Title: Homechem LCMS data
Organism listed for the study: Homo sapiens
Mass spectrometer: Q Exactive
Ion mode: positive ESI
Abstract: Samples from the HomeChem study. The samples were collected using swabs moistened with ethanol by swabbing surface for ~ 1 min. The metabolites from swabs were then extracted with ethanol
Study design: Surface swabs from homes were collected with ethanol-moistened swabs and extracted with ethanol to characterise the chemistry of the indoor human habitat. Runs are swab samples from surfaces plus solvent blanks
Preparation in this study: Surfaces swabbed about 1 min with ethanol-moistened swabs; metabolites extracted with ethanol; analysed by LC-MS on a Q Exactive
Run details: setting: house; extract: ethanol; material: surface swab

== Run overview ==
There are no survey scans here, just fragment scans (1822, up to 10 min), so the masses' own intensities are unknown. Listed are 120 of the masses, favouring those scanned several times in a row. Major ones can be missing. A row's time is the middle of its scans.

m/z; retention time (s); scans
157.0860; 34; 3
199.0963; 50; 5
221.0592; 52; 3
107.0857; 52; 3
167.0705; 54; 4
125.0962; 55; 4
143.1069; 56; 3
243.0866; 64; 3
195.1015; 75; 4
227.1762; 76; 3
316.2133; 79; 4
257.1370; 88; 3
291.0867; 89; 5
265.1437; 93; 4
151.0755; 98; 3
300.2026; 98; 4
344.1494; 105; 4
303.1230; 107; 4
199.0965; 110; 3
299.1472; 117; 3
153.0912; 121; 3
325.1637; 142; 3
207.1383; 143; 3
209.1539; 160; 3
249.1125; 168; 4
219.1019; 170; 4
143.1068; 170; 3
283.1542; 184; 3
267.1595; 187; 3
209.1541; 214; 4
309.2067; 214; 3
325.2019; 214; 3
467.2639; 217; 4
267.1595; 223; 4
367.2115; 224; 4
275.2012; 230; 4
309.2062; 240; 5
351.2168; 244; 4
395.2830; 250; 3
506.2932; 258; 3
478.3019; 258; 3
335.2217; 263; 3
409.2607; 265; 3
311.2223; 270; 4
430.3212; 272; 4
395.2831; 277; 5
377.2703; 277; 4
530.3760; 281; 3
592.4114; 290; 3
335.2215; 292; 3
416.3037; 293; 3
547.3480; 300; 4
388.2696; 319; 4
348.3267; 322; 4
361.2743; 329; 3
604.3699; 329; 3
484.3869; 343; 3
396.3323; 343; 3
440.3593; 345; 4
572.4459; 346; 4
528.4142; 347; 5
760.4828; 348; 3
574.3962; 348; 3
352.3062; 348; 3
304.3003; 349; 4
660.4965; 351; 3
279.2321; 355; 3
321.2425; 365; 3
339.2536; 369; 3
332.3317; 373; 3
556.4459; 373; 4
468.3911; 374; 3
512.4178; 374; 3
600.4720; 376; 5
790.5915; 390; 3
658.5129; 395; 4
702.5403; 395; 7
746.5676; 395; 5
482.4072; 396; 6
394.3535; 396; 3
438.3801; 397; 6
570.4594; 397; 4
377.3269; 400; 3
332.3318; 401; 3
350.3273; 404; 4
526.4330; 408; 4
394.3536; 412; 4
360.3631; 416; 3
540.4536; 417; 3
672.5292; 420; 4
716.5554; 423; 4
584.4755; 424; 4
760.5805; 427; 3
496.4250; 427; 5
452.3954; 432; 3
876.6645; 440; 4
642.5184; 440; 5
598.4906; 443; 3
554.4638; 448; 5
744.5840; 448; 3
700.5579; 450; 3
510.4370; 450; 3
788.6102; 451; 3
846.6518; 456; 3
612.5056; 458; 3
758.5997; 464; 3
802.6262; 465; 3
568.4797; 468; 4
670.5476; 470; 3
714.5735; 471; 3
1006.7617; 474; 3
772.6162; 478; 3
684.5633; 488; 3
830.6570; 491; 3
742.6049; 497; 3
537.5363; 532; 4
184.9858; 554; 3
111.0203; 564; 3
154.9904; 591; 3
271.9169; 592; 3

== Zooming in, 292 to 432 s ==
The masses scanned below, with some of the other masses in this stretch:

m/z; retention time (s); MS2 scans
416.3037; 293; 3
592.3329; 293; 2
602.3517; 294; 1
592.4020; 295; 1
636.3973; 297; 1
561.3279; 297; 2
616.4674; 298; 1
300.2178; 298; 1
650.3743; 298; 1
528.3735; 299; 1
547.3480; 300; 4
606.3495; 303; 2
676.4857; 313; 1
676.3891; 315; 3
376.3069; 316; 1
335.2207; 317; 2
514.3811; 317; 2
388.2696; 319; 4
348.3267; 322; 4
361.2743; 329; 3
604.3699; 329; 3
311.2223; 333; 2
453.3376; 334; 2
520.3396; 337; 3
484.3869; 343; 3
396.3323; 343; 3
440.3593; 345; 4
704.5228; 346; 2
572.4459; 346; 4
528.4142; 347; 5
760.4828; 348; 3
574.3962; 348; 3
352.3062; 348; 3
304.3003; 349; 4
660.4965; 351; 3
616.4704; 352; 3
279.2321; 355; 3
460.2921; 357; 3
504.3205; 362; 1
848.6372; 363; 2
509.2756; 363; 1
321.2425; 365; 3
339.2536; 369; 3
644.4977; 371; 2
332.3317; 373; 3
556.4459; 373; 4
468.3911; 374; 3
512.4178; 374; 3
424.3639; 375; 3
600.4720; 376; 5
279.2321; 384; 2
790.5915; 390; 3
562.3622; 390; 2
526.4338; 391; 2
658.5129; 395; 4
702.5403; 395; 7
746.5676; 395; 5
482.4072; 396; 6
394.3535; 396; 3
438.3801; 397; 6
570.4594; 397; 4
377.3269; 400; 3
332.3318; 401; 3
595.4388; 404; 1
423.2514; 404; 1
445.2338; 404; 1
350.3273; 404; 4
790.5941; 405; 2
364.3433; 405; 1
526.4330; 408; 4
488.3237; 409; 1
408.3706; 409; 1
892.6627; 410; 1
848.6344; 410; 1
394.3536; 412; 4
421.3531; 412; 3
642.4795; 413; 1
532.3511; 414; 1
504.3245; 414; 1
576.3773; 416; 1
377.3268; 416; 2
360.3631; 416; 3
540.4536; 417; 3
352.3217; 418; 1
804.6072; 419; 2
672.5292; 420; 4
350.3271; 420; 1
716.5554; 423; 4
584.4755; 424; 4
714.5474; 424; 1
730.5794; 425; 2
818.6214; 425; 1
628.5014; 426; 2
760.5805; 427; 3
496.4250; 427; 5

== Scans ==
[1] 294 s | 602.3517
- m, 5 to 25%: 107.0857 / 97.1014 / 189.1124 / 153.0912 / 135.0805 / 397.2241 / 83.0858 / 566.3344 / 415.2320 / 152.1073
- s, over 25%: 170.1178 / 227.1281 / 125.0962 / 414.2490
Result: Best ion formula, uncertain: C30H52NO11+.
Annotated peaks: m/z 83.0858 C6H11+; m/z 97.1014 C7H13+; m/z 107.0857 C8H11+; m/z 125.0962 C8H13O+; m/z 135.0805 C9H11O+; m/z 152.1073 C9H14NO+; m/z 153.0912 C9H13O2+; m/z 170.1178 C9H16NO2+; m/z 189.1124 C9H17O4+; m/z 227.1281 C12H19O4+; m/z 397.2241 C21H33O7+; m/z 414.2490 C21H36NO7+; m/z 415.2320 C21H35O8+; m/z 566.3344 C30H48NO9+

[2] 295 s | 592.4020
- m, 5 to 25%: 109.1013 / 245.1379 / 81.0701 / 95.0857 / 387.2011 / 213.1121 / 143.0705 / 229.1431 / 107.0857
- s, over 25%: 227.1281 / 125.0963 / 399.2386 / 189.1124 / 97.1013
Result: Small ions: 143.0705 C7H11O3+, 125.0963 C8H13O+, 109.1013 C8H13+, 107.0857 C8H11+, 97.1013 C7H13+, 95.0857 C7H11+, 81.0701 C6H9+. No confident formula. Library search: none.

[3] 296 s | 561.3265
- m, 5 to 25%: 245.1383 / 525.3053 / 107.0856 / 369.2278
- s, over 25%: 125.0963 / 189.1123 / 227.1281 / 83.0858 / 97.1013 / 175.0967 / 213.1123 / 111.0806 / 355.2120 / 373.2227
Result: Best ion formula, uncertain: C28H49O11+.
Annotated peaks: m/z 83.0858 C6H11+; m/z 97.1013 C7H13+; m/z 107.0856 C8H11+; m/z 111.0806 C7H11O+; m/z 125.0963 C8H13O+; m/z 175.0967 C8H15O4+; m/z 189.1123 C9H17O4+; m/z 213.1123 C11H17O4+; m/z 227.1281 C12H19O4+; m/z 245.1383 C12H21O5+; m/z 355.2120 C19H31O6+; m/z 369.2278 C20H33O6+; m/z 373.2227 C19H33O7+; m/z 525.3053 C28H45O9+

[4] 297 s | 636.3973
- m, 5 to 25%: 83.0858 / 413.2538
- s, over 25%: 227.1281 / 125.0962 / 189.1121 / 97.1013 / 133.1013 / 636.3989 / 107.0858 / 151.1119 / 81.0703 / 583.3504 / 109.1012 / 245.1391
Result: Best ion formula, uncertain: C31H58NO12+.
Annotated peaks: m/z 81.0703 C6H9+; m/z 83.0858 C6H11+; m/z 97.1013 C7H13+; m/z 107.0858 C8H11+; m/z 109.1012 C8H13+; m/z 125.0962 C8H13O+; m/z 133.1013 C10H13+; m/z 151.1119 C10H15O+; m/z 189.1121 C9H17O4+; m/z 227.1281 C12H19O4+; m/z 245.1391 C12H21O5+; m/z 413.2538 C22H37O7+; m/z 583.3504 C31H51O10+; m/z 636.3989 C31H58NO12+ (precursor)

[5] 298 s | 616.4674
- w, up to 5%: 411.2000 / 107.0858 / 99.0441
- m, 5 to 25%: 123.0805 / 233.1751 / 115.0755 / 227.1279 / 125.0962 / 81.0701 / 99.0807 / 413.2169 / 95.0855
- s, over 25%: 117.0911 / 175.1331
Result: [M+NH4]+ of C30H62O11; best candidate, uncertain: PPG (10), CC(O)COC(C)COC(C)COC(C)COC(C)COC(C)COC(C)COC(C)COC(C)COC(C)CO.
Annotated peaks: m/z 81.0701 C6H9+; m/z 95.0855 C7H11+; m/z 99.0441 C5H7O2+; m/z 99.0807 C6H11O+; m/z 107.0858 C8H11+; m/z 115.0755 C6H11O2+; m/z 117.0911 C6H13O2+; m/z 123.0805 C8H11O+; m/z 125.0962 C8H13O+; m/z 175.1331 C9H19O3+; m/z 227.1279 C12H19O4+; m/z 233.1751 C12H25O4+
Candidates for C30H62O11 [M+NH4]+, with the chance of each: PPG (10), CC(O)COC(C)COC(C)COC(C)COC(C)COC(C)COC(C)COC(C)COC(C)COC(C)CO 68%; CC(O)COC(C)COC(C)COC(C)COC(C)COCC(C)OCC(C)OCC(C)OCC(C)OCC(C)O 7%; none of these 25%

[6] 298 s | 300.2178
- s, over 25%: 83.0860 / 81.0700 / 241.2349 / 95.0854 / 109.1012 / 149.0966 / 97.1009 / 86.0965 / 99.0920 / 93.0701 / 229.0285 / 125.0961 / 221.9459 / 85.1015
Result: Best ion formula, uncertain: C16H30NO4+.
Annotated peaks: m/z 81.0700 C6H9+; m/z 83.0860 C6H11+; m/z 85.1015 C6H13+; m/z 86.0965 C5H12N+; m/z 93.0701 C7H9+; m/z 95.0854 C7H11+; m/z 97.1009 C7H13+; m/z 109.1012 C8H13+; m/z 125.0961 C8H13O+; m/z 149.0966 C10H13O+

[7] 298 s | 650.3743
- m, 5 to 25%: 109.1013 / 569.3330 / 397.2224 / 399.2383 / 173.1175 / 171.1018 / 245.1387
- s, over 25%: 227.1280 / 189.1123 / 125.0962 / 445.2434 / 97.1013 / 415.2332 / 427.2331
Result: Best ion formula, uncertain: C31H56NO13+.
Annotated peaks: m/z 97.1013 C7H13+; m/z 109.1013 C8H13+; m/z 125.0962 C8H13O+; m/z 171.1018 C9H15O3+; m/z 173.1175 C9H17O3+; m/z 189.1123 C9H17O4+; m/z 227.1280 C12H19O4+; m/z 245.1387 C12H21O5+; m/z 397.2224 C21H33O7+; m/z 399.2383 C21H35O7+; m/z 415.2332 C21H35O8+; m/z 427.2331 C22H35O8+; m/z 445.2434 C22H37O9+; m/z 569.3330 C30H49O10+

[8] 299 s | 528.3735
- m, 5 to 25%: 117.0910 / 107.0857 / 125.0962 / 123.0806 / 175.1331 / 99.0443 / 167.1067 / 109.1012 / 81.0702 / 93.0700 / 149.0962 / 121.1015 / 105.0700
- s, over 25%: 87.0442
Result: Small ions: 149.0962 C10H13O+, 125.0962 C8H13O+, 123.0806 C8H11O+, 121.1015 C9H13+, 117.0910 C6H13O2+, 109.1012 C8H13+, 107.0857 C8H11+, 105.0700 C8H9+, 99.0443 C5H7O2+, 93.0700 C7H9+, 87.0442 C4H7O2+, 81.0702 C6H9+. Tentative formulas, best first: C29H54NO5S+, score 0.26; C25H54NO10+, score 0.10. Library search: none.

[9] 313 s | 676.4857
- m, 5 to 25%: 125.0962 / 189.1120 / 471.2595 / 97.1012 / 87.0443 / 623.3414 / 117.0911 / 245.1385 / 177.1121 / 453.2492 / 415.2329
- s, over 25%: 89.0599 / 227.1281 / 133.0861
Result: Tentatively CCCCCCCCOCCOCCOCCOCCOCCOCCOCCOCCOCCOCCOCCOCCO or a related isomer (C32H66O13, [M+NH4]+). Likely class: Organooxygen compounds.
Annotated peaks: m/z 87.0443 C4H7O2+; m/z 89.0599 C4H9O2+; m/z 97.1012 C7H13+; m/z 117.0911 C6H13O2+; m/z 125.0962 C8H13O+; m/z 133.0861 C6H13O3+; m/z 177.1121 C8H17O4+; m/z 189.1120 C9H17O4+; m/z 227.1281 C12H19O4+; m/z 245.1385 C12H21O5+
Candidates for C32H66O13 [M+NH4]+, with the chance of each: CCCCCCCCOCCOCCOCCOCCOCCOCCOCCOCCOCCOCCOCCOCCO 37%; none of these 63%

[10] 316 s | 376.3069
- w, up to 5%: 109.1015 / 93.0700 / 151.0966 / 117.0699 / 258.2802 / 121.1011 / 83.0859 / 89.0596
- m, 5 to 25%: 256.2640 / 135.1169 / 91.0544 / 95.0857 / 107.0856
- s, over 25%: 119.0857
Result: Best ion formula, uncertain: C20H42NO5+.
Annotated peaks: m/z 91.0544 C7H7+; m/z 95.0857 C7H11+; m/z 107.0856 C8H11+; m/z 119.0857 C9H11+; m/z 135.1169 C10H15+; m/z 256.2640 C16H34NO+

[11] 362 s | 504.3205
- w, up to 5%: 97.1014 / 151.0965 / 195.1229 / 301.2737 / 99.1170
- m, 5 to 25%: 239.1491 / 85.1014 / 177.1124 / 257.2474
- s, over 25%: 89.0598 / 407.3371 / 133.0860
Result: Likely C12-alkyl-5-ethoxy-sulfate, CCCCCCCCCCCCOCCOCCOCCOCCOCCOS(=O)(=O)O or a close isomer (C22H46O9S, [M+NH4]+). Likely class: Organic sulfuric acids and derivatives.
Annotated peaks: m/z 85.1014 C6H13+; m/z 89.0598 C4H9O2+; m/z 133.0860 C6H13O3+; m/z 177.1124 C8H17O4+; m/z 239.1491 C10H23O6+; m/z 257.2474 C16H33O2+; m/z 407.3371 C22H47O6+

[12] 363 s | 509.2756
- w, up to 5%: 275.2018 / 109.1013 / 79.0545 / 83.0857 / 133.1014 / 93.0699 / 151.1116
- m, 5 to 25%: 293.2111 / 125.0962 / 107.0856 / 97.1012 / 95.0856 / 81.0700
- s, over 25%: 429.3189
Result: Elutes with scan 11, and together they fit one molecule, C22H46O9S, as [M+NH4]+ there and [M+Na]+ here. The ion is then C22H46NaO9S+.
Annotated peaks: m/z 81.0700 C6H9+; m/z 95.0856 C7H11+; m/z 97.1012 C7H13+; m/z 107.0856 C8H11+; m/z 125.0962 C8H13O+; m/z 429.3189 C22H46NaO6+

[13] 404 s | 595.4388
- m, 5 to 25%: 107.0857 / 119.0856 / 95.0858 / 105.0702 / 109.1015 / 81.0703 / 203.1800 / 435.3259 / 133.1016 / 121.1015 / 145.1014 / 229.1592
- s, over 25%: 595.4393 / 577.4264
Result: Best ion formula, uncertain: C38H59O5+. This scan alone may not settle the call.
Annotated peaks: m/z 81.0703 C6H9+; m/z 95.0858 C7H11+; m/z 105.0702 C8H9+; m/z 107.0857 C8H11+; m/z 109.1015 C8H13+; m/z 119.0856 C9H11+; m/z 121.1015 C9H13+; m/z 133.1016 C10H13+; m/z 145.1014 C11H13+; m/z 203.1800 C15H23+; m/z 229.1592 C16H21O+; m/z 435.3259 C30H43O2+; m/z 577.4264 C38H57O4+; m/z 595.4393 C38H59O5+ (precursor)

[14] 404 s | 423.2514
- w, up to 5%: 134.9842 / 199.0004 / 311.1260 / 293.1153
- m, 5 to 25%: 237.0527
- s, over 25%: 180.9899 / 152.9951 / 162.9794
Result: [M+H]+ of C20H39O7P; best candidate, uncertain: dibutyl 2-dibutoxyphosphorylbutanedioate, CCCCOC(=O)CC(C(=O)OCCCC)P(=O)(OCCCC)OCCCC. Likely class: Organic phosphonic acids and derivatives.
Annotated peaks: m/z 134.9842 C3H4O4P+; m/z 152.9951 C3H6O5P+; m/z 162.9794 C4H4O5P+; m/z 180.9899 C4H6O6P+; m/z 199.0004 C4H8O7P+; m/z 237.0527 C8H14O6P+
Candidates for C20H39O7P [M+H]+, with the chance of each: dibutyl 2-dibutoxyphosphorylbutanedioate, CCCCOC(=O)CC(C(=O)OCCCC)P(=O)(OCCCC)OCCCC 64%; none of these 36%

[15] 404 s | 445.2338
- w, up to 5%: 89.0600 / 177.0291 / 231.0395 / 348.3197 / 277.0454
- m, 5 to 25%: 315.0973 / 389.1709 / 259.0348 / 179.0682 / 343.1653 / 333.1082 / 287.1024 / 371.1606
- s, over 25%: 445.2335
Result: Comes out with scan 14, and the two masses fit one molecule, C20H39O7P, as [M+H]+ there and [M+Na]+ here. [M+Na]+ of C20H39O7P; best candidate, uncertain: dibutyl 2-dibutoxyphosphorylbutanedioate, CCCCOC(=O)CC(C(=O)OCCCC)P(=O)(OCCCC)OCCCC. Likely class: Organic phosphonic acids and derivatives.
Annotated peaks: m/z 89.0600 C4H9O2+; m/z 177.0291 C4H11NaO4P+; m/z 179.0682 C8H12NaO3+; m/z 231.0395 C7H13NaO5P+; m/z 259.0348 C8H13NaO6P+; m/z 277.0454 C8H15NaO7P+; m/z 287.1024 C11H21NaO5P+; m/z 315.0973 C12H21NaO6P+; m/z 333.1082 C12H23NaO7P+; m/z 343.1653 C15H29NaO5P+; m/z 371.1606 C16H29NaO6P+; m/z 389.1709 C16H31NaO7P+; m/z 445.2335 C20H39NaO7P+ (precursor)
Candidates for C20H39O7P [M+Na]+, with the chance of each: dibutyl 2-dibutoxyphosphorylbutanedioate, CCCCOC(=O)CC(C(=O)OCCCC)P(=O)(OCCCC)OCCCC 54%; CC(C)COC(=O)CC(C(=O)OCC(C)C)P(=O)(OCC(C)C)OCC(C)C (in silico) 6%; none of these 40%

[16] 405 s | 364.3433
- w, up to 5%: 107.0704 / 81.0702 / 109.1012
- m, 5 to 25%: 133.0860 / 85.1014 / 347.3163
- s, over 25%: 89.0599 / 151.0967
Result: Tentatively 2-[2-(2-tetradecoxyethoxy)ethoxy]ethanol, CCCCCCCCCCCCCCOCCOCCOCCO or a related isomer (C20H42O4, [M+NH4]+). Likely class: Organooxygen compounds.
Annotated peaks: m/z 85.1014 C6H13+; m/z 107.0704 C4H11O3+; m/z 151.0967 C6H15O4+; m/z 347.3163 C20H43O4+

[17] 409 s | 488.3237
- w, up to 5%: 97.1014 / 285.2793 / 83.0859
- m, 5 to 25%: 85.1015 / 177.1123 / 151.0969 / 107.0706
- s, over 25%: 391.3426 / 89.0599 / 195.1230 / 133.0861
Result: Likely CCCCCCCCCCCCCCOCCOCCOCCOCCOS(=O)(=O)O or a close isomer (C22H46O8S, [M+NH4]+). Likely class: Organic sulfuric acids and derivatives.
Annotated peaks: m/z 85.1015 C6H13+; m/z 89.0599 C4H9O2+; m/z 107.0706 C4H11O3+; m/z 133.0861 C6H13O3+; m/z 151.0969 C6H15O4+; m/z 177.1123 C8H17O4+; m/z 195.1230 C8H19O5+; m/z 391.3426 C22H47O5+

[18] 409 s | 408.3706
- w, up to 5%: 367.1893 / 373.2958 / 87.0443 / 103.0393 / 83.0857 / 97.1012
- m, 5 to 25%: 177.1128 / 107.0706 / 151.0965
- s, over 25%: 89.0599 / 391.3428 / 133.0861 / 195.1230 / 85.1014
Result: Tentatively 2-[2-[2-(2-tetradecoxyethoxy)ethoxy]ethoxy]ethanol, CCCCCCCCCCCCCCOCCOCCOCCOCCO or a related isomer (C22H46O5, [M+NH4]+). Likely class: Organooxygen compounds.
Annotated peaks: m/z 85.1014 C6H13+; m/z 87.0443 C4H7O2+; m/z 107.0706 C4H11O3+; m/z 151.0965 C6H15O4+; m/z 195.1230 C8H19O5+; m/z 391.3428 C22H47O5+

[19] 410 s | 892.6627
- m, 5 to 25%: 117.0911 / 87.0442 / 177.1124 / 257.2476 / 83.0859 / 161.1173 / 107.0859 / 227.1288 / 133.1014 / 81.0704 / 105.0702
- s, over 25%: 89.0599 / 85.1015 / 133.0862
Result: Tentatively CCCCCCCCCCCCCCOCCOCCOCCOCCOCCOCCOCCOCCOCCOCCOCCOCCOCCOCCOCCO or a related isomer (C44H90O16, [M+NH4]+).
Annotated peaks: m/z 81.0704 C6H9+; m/z 83.0859 C6H11+; m/z 85.1015 C6H13+; m/z 87.0442 C4H7O2+; m/z 89.0599 C4H9O2+; m/z 105.0702 C8H9+; m/z 107.0859 C8H11+; m/z 117.0911 C6H13O2+; m/z 133.0862 C6H13O3+; m/z 133.1014 C10H13+; m/z 161.1173 C8H17O3+; m/z 177.1124 C8H17O4+; m/z 227.1288 C12H19O4+; m/z 257.2476 C16H33O2+
Candidates for C44H90O16 [M+NH4]+, with the chance of each: CCCCCCCCCCCCCCOCCOCCOCCOCCOCCOCCOCCOCCOCCOCCOCCOCCOCCOCCOCCO 33%; none of these 67%

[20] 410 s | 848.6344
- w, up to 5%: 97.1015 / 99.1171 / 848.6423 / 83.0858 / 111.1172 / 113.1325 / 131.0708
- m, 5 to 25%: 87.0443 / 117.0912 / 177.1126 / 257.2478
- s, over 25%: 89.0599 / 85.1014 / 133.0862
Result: Likely formula C42H86O15 ([M+NH4]+, ion C42H90NO15+). Likely class: Organooxygen compounds.
Annotated peaks: m/z 85.1014 C6H13+; m/z 87.0443 C4H7O2+; m/z 89.0599 C4H9O2+; m/z 97.1015 C7H13+; m/z 99.1171 C7H15+; m/z 117.0912 C6H13O2+; m/z 133.0862 C6H13O3+; m/z 177.1126 C8H17O4+; m/z 257.2478 C16H33O2+
Candidates for C42H86O15 [M+NH4]+, with the chance of each: CCCCCCCCCCCCCCOCCOCCOCCOCCOCCOCCOCCOCCOCCOCCOCCOCCOCCOCCO 47%; none of these 53%

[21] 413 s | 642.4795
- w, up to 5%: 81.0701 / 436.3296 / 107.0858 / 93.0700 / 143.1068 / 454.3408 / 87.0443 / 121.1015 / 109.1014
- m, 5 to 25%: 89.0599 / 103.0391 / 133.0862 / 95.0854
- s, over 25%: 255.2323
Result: Tentatively CCCCCCCCCCCCCC(=O)OCCOCCOCCOCCOCCOCCOCCOCCOCCO or a related isomer (C32H64O11, [M+NH4]+).
Annotated peaks: m/z 81.0701 C6H9+; m/z 89.0599 C4H9O2+; m/z 93.0700 C7H9+; m/z 95.0854 C7H11+; m/z 103.0391 C4H7O3+; m/z 107.0858 C8H11+; m/z 133.0862 C6H13O3+; m/z 143.1068 C8H15O2+; m/z 255.2323 C16H31O2+
Candidates for C32H64O11 [M+NH4]+, with the chance of each: CCCCCCCCCCCCCC(=O)OCCOCCOCCOCCOCCOCCOCCOCCOCCO 43%; none of these 57%

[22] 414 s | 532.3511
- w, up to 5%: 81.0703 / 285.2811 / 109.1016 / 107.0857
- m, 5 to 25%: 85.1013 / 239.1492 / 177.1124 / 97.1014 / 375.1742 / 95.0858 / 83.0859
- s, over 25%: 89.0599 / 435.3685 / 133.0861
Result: Tentatively CCCCCCCCCCCCCCOCCOCCOCCOCCOCCOS(=O)(=O)O or a related isomer (C24H50O9S, [M+NH4]+).
Annotated peaks: m/z 81.0703 C6H9+; m/z 83.0859 C6H11+; m/z 85.1013 C6H13+; m/z 89.0599 C4H9O2+; m/z 95.0858 C7H11+; m/z 97.1014 C7H13+; m/z 107.0857 C8H11+; m/z 109.1016 C8H13+; m/z 133.0861 C6H13O3+; m/z 177.1124 C8H17O4+; m/z 239.1492 C10H23O6+; m/z 435.3685 C24H51O6+

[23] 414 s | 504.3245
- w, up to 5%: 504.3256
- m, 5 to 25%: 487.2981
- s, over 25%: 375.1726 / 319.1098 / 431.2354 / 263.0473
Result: [M+NH4]+ of C29H43O4P; best candidate, uncertain: CC(C)(C)c1cc2c(c(C(C)(C)C)c1)OP(=O)(O)Oc1c(cc(C(C)(C)C)cc1C(C)(C)C)C2.
Annotated peaks: m/z 263.0473 C13H12O4P+; m/z 319.1098 C17H20O4P+; m/z 375.1726 C21H28O4P+; m/z 431.2354 C25H36O4P+; m/z 487.2981 C29H44O4P+; m/z 504.3256 C29H47NO4P+ (precursor)
Candidates for C29H43O4P [M+NH4]+, with the chance of each: CC(C)(C)c1cc2c(c(C(C)(C)C)c1)OP(=O)(O)Oc1c(cc(C(C)(C)C)cc1C(C)(C)C)C2 63%; none of these 37%

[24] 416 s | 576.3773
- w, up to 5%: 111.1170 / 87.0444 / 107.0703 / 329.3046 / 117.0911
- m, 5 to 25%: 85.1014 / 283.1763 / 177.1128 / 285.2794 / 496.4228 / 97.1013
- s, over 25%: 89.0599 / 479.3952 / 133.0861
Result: Tentatively CCCCCCCCCCCCCCOCCOCCOCCOCCOCCOCCOS(=O)(=O)O or a related isomer (C26H54O10S, [M+NH4]+). Likely class: Organic sulfuric acids and derivatives.
Annotated peaks: m/z 85.1014 C6H13+; m/z 87.0444 C4H7O2+; m/z 89.0599 C4H9O2+; m/z 97.1013 C7H13+; m/z 111.1170 C8H15+; m/z 133.0861 C6H13O3+; m/z 177.1128 C8H17O4+; m/z 283.1763 C12H27O7+; m/z 285.2794 C18H37O2+; m/z 479.3952 C26H55O7+

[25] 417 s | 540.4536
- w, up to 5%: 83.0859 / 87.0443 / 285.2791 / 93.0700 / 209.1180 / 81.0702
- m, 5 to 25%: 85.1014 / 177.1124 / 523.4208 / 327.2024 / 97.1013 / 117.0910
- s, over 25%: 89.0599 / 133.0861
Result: Small ions: 133.0861 C6H13O3+, 117.0910 C6H13O2+, 97.1013 C7H13+, 89.0599 C4H9O2+, 85.1014 C6H13+. Possible markers: 133.0861 (polyethylene glycol unit), 89.0599 (polyethylene glycol unit). No confident formula. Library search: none.

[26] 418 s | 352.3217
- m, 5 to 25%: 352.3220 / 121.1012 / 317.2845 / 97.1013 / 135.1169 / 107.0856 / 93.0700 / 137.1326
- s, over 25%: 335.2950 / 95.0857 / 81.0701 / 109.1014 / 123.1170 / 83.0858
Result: A weak lead: FA 22:3, C22H38O2, [M+NH4]+.
Annotated peaks: m/z 81.0701 C6H9+; m/z 83.0858 C6H11+; m/z 93.0700 C7H9+; m/z 95.0857 C7H11+; m/z 97.1013 C7H13+; m/z 107.0856 C8H11+; m/z 109.1014 C8H13+; m/z 121.1012 C9H13+; m/z 123.1170 C9H15+; m/z 135.1169 C10H15+; m/z 137.1326 C10H17+; m/z 317.2845 C22H37O+; m/z 335.2950 C22H39O2+; m/z 352.3220 C22H42NO2+ (precursor)

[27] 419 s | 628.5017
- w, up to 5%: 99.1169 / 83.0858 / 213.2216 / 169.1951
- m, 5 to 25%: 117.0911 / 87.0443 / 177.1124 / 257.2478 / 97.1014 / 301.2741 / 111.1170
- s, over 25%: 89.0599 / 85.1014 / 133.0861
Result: Tentatively CCCCCCCCCCCCCCOCCOCCOCCOCCOCCOCCOCCOCCOCCO or a related isomer (C32H66O10, [M+NH4]+). Likely class: Organooxygen compounds.
Annotated peaks: m/z 83.0858 C6H11+; m/z 85.1014 C6H13+; m/z 87.0443 C4H7O2+; m/z 89.0599 C4H9O2+; m/z 97.1014 C7H13+; m/z 99.1169 C7H15+; m/z 111.1170 C8H15+; m/z 117.0911 C6H13O2+; m/z 133.0861 C6H13O3+; m/z 177.1124 C8H17O4+; m/z 257.2478 C16H33O2+; m/z 301.2741 C18H37O3+

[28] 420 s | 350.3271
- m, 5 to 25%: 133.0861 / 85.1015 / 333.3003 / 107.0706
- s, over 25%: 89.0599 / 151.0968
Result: Tentatively 2-[2-(2-tridecoxyethoxy)ethoxy]ethanol, CCCCCCCCCCCCCOCCOCCOCCO or a related isomer (C19H40O4, [M+NH4]+). Likely class: Organooxygen compounds.
Annotated peaks: m/z 85.1015 C6H13+; m/z 107.0706 C4H11O3+; m/z 151.0968 C6H15O4+; m/z 333.3003 C19H41O4+

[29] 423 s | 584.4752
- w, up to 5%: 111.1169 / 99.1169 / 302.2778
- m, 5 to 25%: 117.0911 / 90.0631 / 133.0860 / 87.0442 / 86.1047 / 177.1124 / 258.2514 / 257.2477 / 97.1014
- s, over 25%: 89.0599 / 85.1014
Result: Tentatively CCCCCCCCOCCOCCOCCOCCOCCOCCOCCOCCOCCCCCC or a related isomer (C30H62O9, [M+NH4]+). Likely class: Organooxygen compounds.
Annotated peaks: m/z 85.1014 C6H13+; m/z 87.0442 C4H7O2+; m/z 89.0599 C4H9O2+; m/z 97.1014 C7H13+; m/z 99.1169 C7H15+; m/z 111.1169 C8H15+; m/z 117.0911 C6H13O2+; m/z 133.0860 C6H13O3+; m/z 177.1124 C8H17O4+; m/z 257.2477 C16H33O2+

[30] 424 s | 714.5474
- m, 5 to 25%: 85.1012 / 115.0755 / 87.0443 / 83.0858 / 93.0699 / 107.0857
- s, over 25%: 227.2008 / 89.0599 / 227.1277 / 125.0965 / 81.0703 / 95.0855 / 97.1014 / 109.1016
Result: Small ions: 125.0965 C8H13O+, 115.0755 C6H11O2+, 109.1016 C8H13+, 107.0857 C8H11+, 97.1014 C7H13+, 95.0855 C7H11+, 93.0699 C7H9+, 89.0599 C4H9O2+, 87.0443 C4H7O2+, 85.1012 C6H13+, 83.0858 C6H11+, 81.0703 C6H9+. Possible markers: 89.0599 (polyethylene glycol unit). No confident formula. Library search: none.

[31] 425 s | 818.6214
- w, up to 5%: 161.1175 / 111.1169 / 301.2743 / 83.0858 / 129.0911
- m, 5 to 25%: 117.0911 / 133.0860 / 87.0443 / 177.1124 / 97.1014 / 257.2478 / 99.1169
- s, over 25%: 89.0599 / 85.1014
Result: Likely formula C41H84O14 ([M+NH4]+, ion C41H88NO14+).
Annotated peaks: m/z 83.0858 C6H11+; m/z 85.1014 C6H13+; m/z 87.0443 C4H7O2+; m/z 89.0599 C4H9O2+; m/z 97.1014 C7H13+; m/z 99.1169 C7H15+; m/z 111.1169 C8H15+; m/z 117.0911 C6H13O2+; m/z 133.0860 C6H13O3+; m/z 161.1175 C8H17O3+; m/z 177.1124 C8H17O4+; m/z 257.2478 C16H33O2+; m/z 301.2743 C18H37O3+
Candidates for C41H84O14 [M+NH4]+, with the chance of each: CCCCCCCCCCCCCCCOCCOCCOCCOCCOCCOCCOCCOCCOCCOCCOCCOCCOCCO 50%; none of these 50%

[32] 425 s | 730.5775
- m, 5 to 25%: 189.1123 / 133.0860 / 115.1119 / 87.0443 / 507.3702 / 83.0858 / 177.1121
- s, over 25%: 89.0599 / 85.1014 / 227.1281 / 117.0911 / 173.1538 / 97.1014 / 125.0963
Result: Small ions: 173.1538 C10H21O2+, 133.0860 C6H13O3+, 125.0963 C8H13O+, 117.0911 C6H13O2+, 115.1119 C7H15O+, 97.1014 C7H13+, 89.0599 C4H9O2+, 87.0443 C4H7O2+, 85.1014 C6H13+, 83.0858 C6H11+. Possible markers: 133.0860 (polyethylene glycol unit), 89.0599 (polyethylene glycol unit). No confident formula. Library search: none.

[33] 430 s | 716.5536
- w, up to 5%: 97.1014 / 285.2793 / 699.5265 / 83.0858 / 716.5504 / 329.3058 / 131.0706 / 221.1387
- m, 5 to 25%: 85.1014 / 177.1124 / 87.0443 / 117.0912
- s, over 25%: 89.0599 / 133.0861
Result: Tentatively CCCCCCCCCCCCCCOCCOCCOCCOCCOCCOCCOCCOCCOCCOCCOCCO or a related isomer (C36H74O12, [M+NH4]+). Likely class: Organooxygen compounds.
Annotated peaks: m/z 83.0858 C6H11+; m/z 85.1014 C6H13+; m/z 87.0443 C4H7O2+; m/z 89.0599 C4H9O2+; m/z 97.1014 C7H13+; m/z 117.0912 C6H13O2+; m/z 133.0861 C6H13O3+; m/z 177.1124 C8H17O4+; m/z 285.2793 C18H37O2+; m/z 699.5265 C36H75O12+; m/z 716.5504 C36H78NO12+ (precursor)

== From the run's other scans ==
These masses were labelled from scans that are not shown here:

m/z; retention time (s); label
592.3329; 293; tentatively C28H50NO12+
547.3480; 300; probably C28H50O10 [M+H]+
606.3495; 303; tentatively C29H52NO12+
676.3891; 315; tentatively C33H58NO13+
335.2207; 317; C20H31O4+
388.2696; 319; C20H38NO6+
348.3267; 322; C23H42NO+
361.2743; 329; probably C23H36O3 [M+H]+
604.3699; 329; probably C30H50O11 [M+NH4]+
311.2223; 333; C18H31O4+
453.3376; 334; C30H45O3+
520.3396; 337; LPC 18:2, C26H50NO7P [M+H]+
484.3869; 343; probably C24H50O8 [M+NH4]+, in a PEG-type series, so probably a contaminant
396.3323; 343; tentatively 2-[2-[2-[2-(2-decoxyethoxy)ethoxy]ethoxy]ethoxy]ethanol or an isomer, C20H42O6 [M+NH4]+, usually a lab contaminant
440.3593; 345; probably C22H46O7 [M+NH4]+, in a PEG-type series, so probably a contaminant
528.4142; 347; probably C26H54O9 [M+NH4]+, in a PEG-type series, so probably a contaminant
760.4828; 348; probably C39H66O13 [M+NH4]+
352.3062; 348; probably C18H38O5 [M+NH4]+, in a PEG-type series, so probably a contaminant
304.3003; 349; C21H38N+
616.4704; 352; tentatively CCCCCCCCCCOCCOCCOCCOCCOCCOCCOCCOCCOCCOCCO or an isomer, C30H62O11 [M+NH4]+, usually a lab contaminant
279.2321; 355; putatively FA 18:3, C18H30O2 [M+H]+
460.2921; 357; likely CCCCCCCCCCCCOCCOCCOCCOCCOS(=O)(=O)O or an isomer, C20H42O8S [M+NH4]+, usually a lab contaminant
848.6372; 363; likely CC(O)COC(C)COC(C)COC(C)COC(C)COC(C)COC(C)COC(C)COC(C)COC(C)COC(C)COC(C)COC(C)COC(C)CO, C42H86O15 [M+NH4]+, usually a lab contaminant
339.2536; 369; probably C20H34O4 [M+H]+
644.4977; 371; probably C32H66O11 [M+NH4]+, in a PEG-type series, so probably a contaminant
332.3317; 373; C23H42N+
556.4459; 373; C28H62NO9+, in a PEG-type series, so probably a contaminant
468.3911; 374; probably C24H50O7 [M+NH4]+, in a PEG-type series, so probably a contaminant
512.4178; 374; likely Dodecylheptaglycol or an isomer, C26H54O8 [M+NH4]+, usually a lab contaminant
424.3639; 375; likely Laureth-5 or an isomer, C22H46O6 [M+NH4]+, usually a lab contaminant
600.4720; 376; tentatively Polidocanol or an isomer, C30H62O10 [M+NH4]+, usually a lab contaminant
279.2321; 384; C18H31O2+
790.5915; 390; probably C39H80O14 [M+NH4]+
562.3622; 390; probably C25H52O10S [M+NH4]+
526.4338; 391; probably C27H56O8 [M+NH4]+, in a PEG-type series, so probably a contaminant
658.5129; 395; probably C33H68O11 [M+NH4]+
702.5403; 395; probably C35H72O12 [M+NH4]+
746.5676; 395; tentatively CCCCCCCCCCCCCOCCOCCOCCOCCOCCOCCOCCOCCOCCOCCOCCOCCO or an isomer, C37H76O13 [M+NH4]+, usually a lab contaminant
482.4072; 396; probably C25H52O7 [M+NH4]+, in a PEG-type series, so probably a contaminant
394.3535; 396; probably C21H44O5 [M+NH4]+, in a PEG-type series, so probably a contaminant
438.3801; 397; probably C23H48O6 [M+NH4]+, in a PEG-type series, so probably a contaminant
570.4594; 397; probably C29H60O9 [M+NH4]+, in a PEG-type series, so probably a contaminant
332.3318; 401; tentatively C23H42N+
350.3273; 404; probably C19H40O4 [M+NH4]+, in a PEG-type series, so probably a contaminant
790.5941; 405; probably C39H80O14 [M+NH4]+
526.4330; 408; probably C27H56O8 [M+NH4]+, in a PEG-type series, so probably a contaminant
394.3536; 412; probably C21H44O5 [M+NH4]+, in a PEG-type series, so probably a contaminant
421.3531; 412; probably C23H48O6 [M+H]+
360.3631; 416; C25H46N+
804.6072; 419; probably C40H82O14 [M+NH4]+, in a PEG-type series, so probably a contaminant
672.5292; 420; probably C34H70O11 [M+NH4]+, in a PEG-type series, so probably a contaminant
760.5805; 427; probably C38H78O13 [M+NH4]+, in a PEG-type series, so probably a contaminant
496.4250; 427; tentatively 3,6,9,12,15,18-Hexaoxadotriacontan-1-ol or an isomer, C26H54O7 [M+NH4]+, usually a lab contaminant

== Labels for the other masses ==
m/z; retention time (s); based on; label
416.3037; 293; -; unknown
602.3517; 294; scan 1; tentatively C30H52NO11+
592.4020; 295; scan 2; unknown
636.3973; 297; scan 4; tentatively C31H58NO12+
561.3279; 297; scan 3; tentatively C28H49O11+
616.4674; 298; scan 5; tentatively PPG (10), C30H62O11 [M+NH4]+, usually a lab contaminant
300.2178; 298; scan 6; tentatively C16H30NO4+
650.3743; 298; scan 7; tentatively C31H56NO13+
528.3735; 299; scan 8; unknown
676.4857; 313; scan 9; tentatively CCCCCCCCOCCOCCOCCOCCOCCOCCOCCOCCOCCOCCOCCOCCO or an isomer, C32H66O13 [M+NH4]+, usually a lab contaminant
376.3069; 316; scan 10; tentatively C20H42NO5+
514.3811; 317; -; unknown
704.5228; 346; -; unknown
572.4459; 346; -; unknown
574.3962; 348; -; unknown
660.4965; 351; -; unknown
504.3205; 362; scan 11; likely C12-alkyl-5-ethoxy-sulfate or an isomer, C22H46O9S [M+NH4]+, usually a lab contaminant
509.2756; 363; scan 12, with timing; probably [M+Na]+ of the molecule that gives 504.3205 (likely C12-alkyl-5-ethoxy-sulfate or an isomer), usually a lab contaminant
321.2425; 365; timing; probably [M+H-H2O]+ of the molecule that gives 339.2536 (C20H34O4)
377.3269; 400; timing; probably [M+H]+ of the molecule that gives 394.3535 (C21H44O5), in a PEG-type series, so probably a contaminant
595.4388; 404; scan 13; tentatively C38H59O5+
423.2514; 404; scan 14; tentatively dibutyl 2-dibutoxyphosphorylbutanedioate, C20H39O7P [M+H]+, usually a lab contaminant
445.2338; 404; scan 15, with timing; probably [M+Na]+ of the molecule that gives 423.2514 (tentatively dibutyl 2-dibutoxyphosphorylbutanedioate), usually a lab contaminant
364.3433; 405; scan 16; tentatively 2-[2-(2-tetradecoxyethoxy)ethoxy]ethanol or an isomer, C20H42O4 [M+NH4]+, usually a lab contaminant
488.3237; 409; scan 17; likely CCCCCCCCCCCCCCOCCOCCOCCOCCOS(=O)(=O)O or an isomer, C22H46O8S [M+NH4]+, usually a lab contaminant
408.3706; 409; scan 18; tentatively 2-[2-[2-(2-tetradecoxyethoxy)ethoxy]ethoxy]ethanol or an isomer, C22H46O5 [M+NH4]+, usually a lab contaminant
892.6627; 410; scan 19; tentatively CCCCCCCCCCCCCCOCCOCCOCCOCCOCCOCCOCCOCCOCCOCCOCCOCCOCCOCCOCCO or an isomer, C44H90O16 [M+NH4]+, usually a lab contaminant
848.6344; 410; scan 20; probably C42H86O15 [M+NH4]+, in a PEG-type series, so probably a contaminant
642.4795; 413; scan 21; tentatively CCCCCCCCCCCCCC(=O)OCCOCCOCCOCCOCCOCCOCCOCCOCCO or an isomer, C32H64O11 [M+NH4]+, usually a lab contaminant
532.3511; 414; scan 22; tentatively CCCCCCCCCCCCCCOCCOCCOCCOCCOCCOS(=O)(=O)O or an isomer, C24H50O9S [M+NH4]+, usually a lab contaminant
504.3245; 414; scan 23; tentatively CC(C)(C)c1cc2c(c(C(C)(C)C)c1)OP(=O)(O)Oc1c(cc(C(C)(C)C)cc1C(C)(C)C)C2, C29H43O4P [M+NH4]+, usually a lab contaminant
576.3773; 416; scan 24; tentatively CCCCCCCCCCCCCCOCCOCCOCCOCCOCCOCCOS(=O)(=O)O or an isomer, C26H54O10S [M+NH4]+, usually a lab contaminant
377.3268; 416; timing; probably [M+H]+ of the molecule that gives 394.3536 (C21H44O5), in a PEG-type series, so probably a contaminant
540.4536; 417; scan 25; unknown
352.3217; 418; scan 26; tentatively FA 22:3, C22H38O2 [M+NH4]+
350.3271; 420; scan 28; tentatively 2-[2-(2-tridecoxyethoxy)ethoxy]ethanol or an isomer, C19H40O4 [M+NH4]+, usually a lab contaminant
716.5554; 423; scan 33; tentatively CCCCCCCCCCCCCCOCCOCCOCCOCCOCCOCCOCCOCCOCCOCCOCCO or an isomer, C36H74O12 [M+NH4]+, usually a lab contaminant
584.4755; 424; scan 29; tentatively CCCCCCCCOCCOCCOCCOCCOCCOCCOCCOCCOCCCCCC or an isomer, C30H62O9 [M+NH4]+, usually a lab contaminant
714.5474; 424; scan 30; unknown
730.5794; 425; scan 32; unknown
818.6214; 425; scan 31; probably C41H84O14 [M+NH4]+, in a PEG-type series, so probably a contaminant
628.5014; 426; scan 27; tentatively CCCCCCCCCCCCCCOCCOCCOCCOCCOCCOCCOCCOCCOCCO or an isomer, C32H66O10 [M+NH4]+, usually a lab contaminant

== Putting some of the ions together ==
- At 362 s, 2 masses probably come from one molecule, likely C12-alkyl-5-ethoxy-sulfate or an isomer (C22H46O9S), usually a lab contaminant: 504.3205 [M+NH4]+ and 509.2756 [M+Na]+.
- At 369 s, 2 masses probably come from one molecule, C20H34O4: 339.2536 [M+H]+ and 321.2425 [M+H-H2O]+.
- At 396 s, 2 masses probably come from one molecule, C21H44O5, in a PEG-type series, so probably a contaminant: 394.3535 [M+NH4]+ and 377.3269 [M+H]+.
- At 404 s, 2 masses probably come from one molecule, tentatively dibutyl 2-dibutoxyphosphorylbutanedioate (C20H39O7P), usually a lab contaminant: 423.2514 [M+H]+ and 445.2338 [M+Na]+.
- At 412 s, 2 masses probably come from one molecule, C21H44O5, in a PEG-type series, so probably a contaminant: 394.3536 [M+NH4]+ and 377.3268 [M+H]+.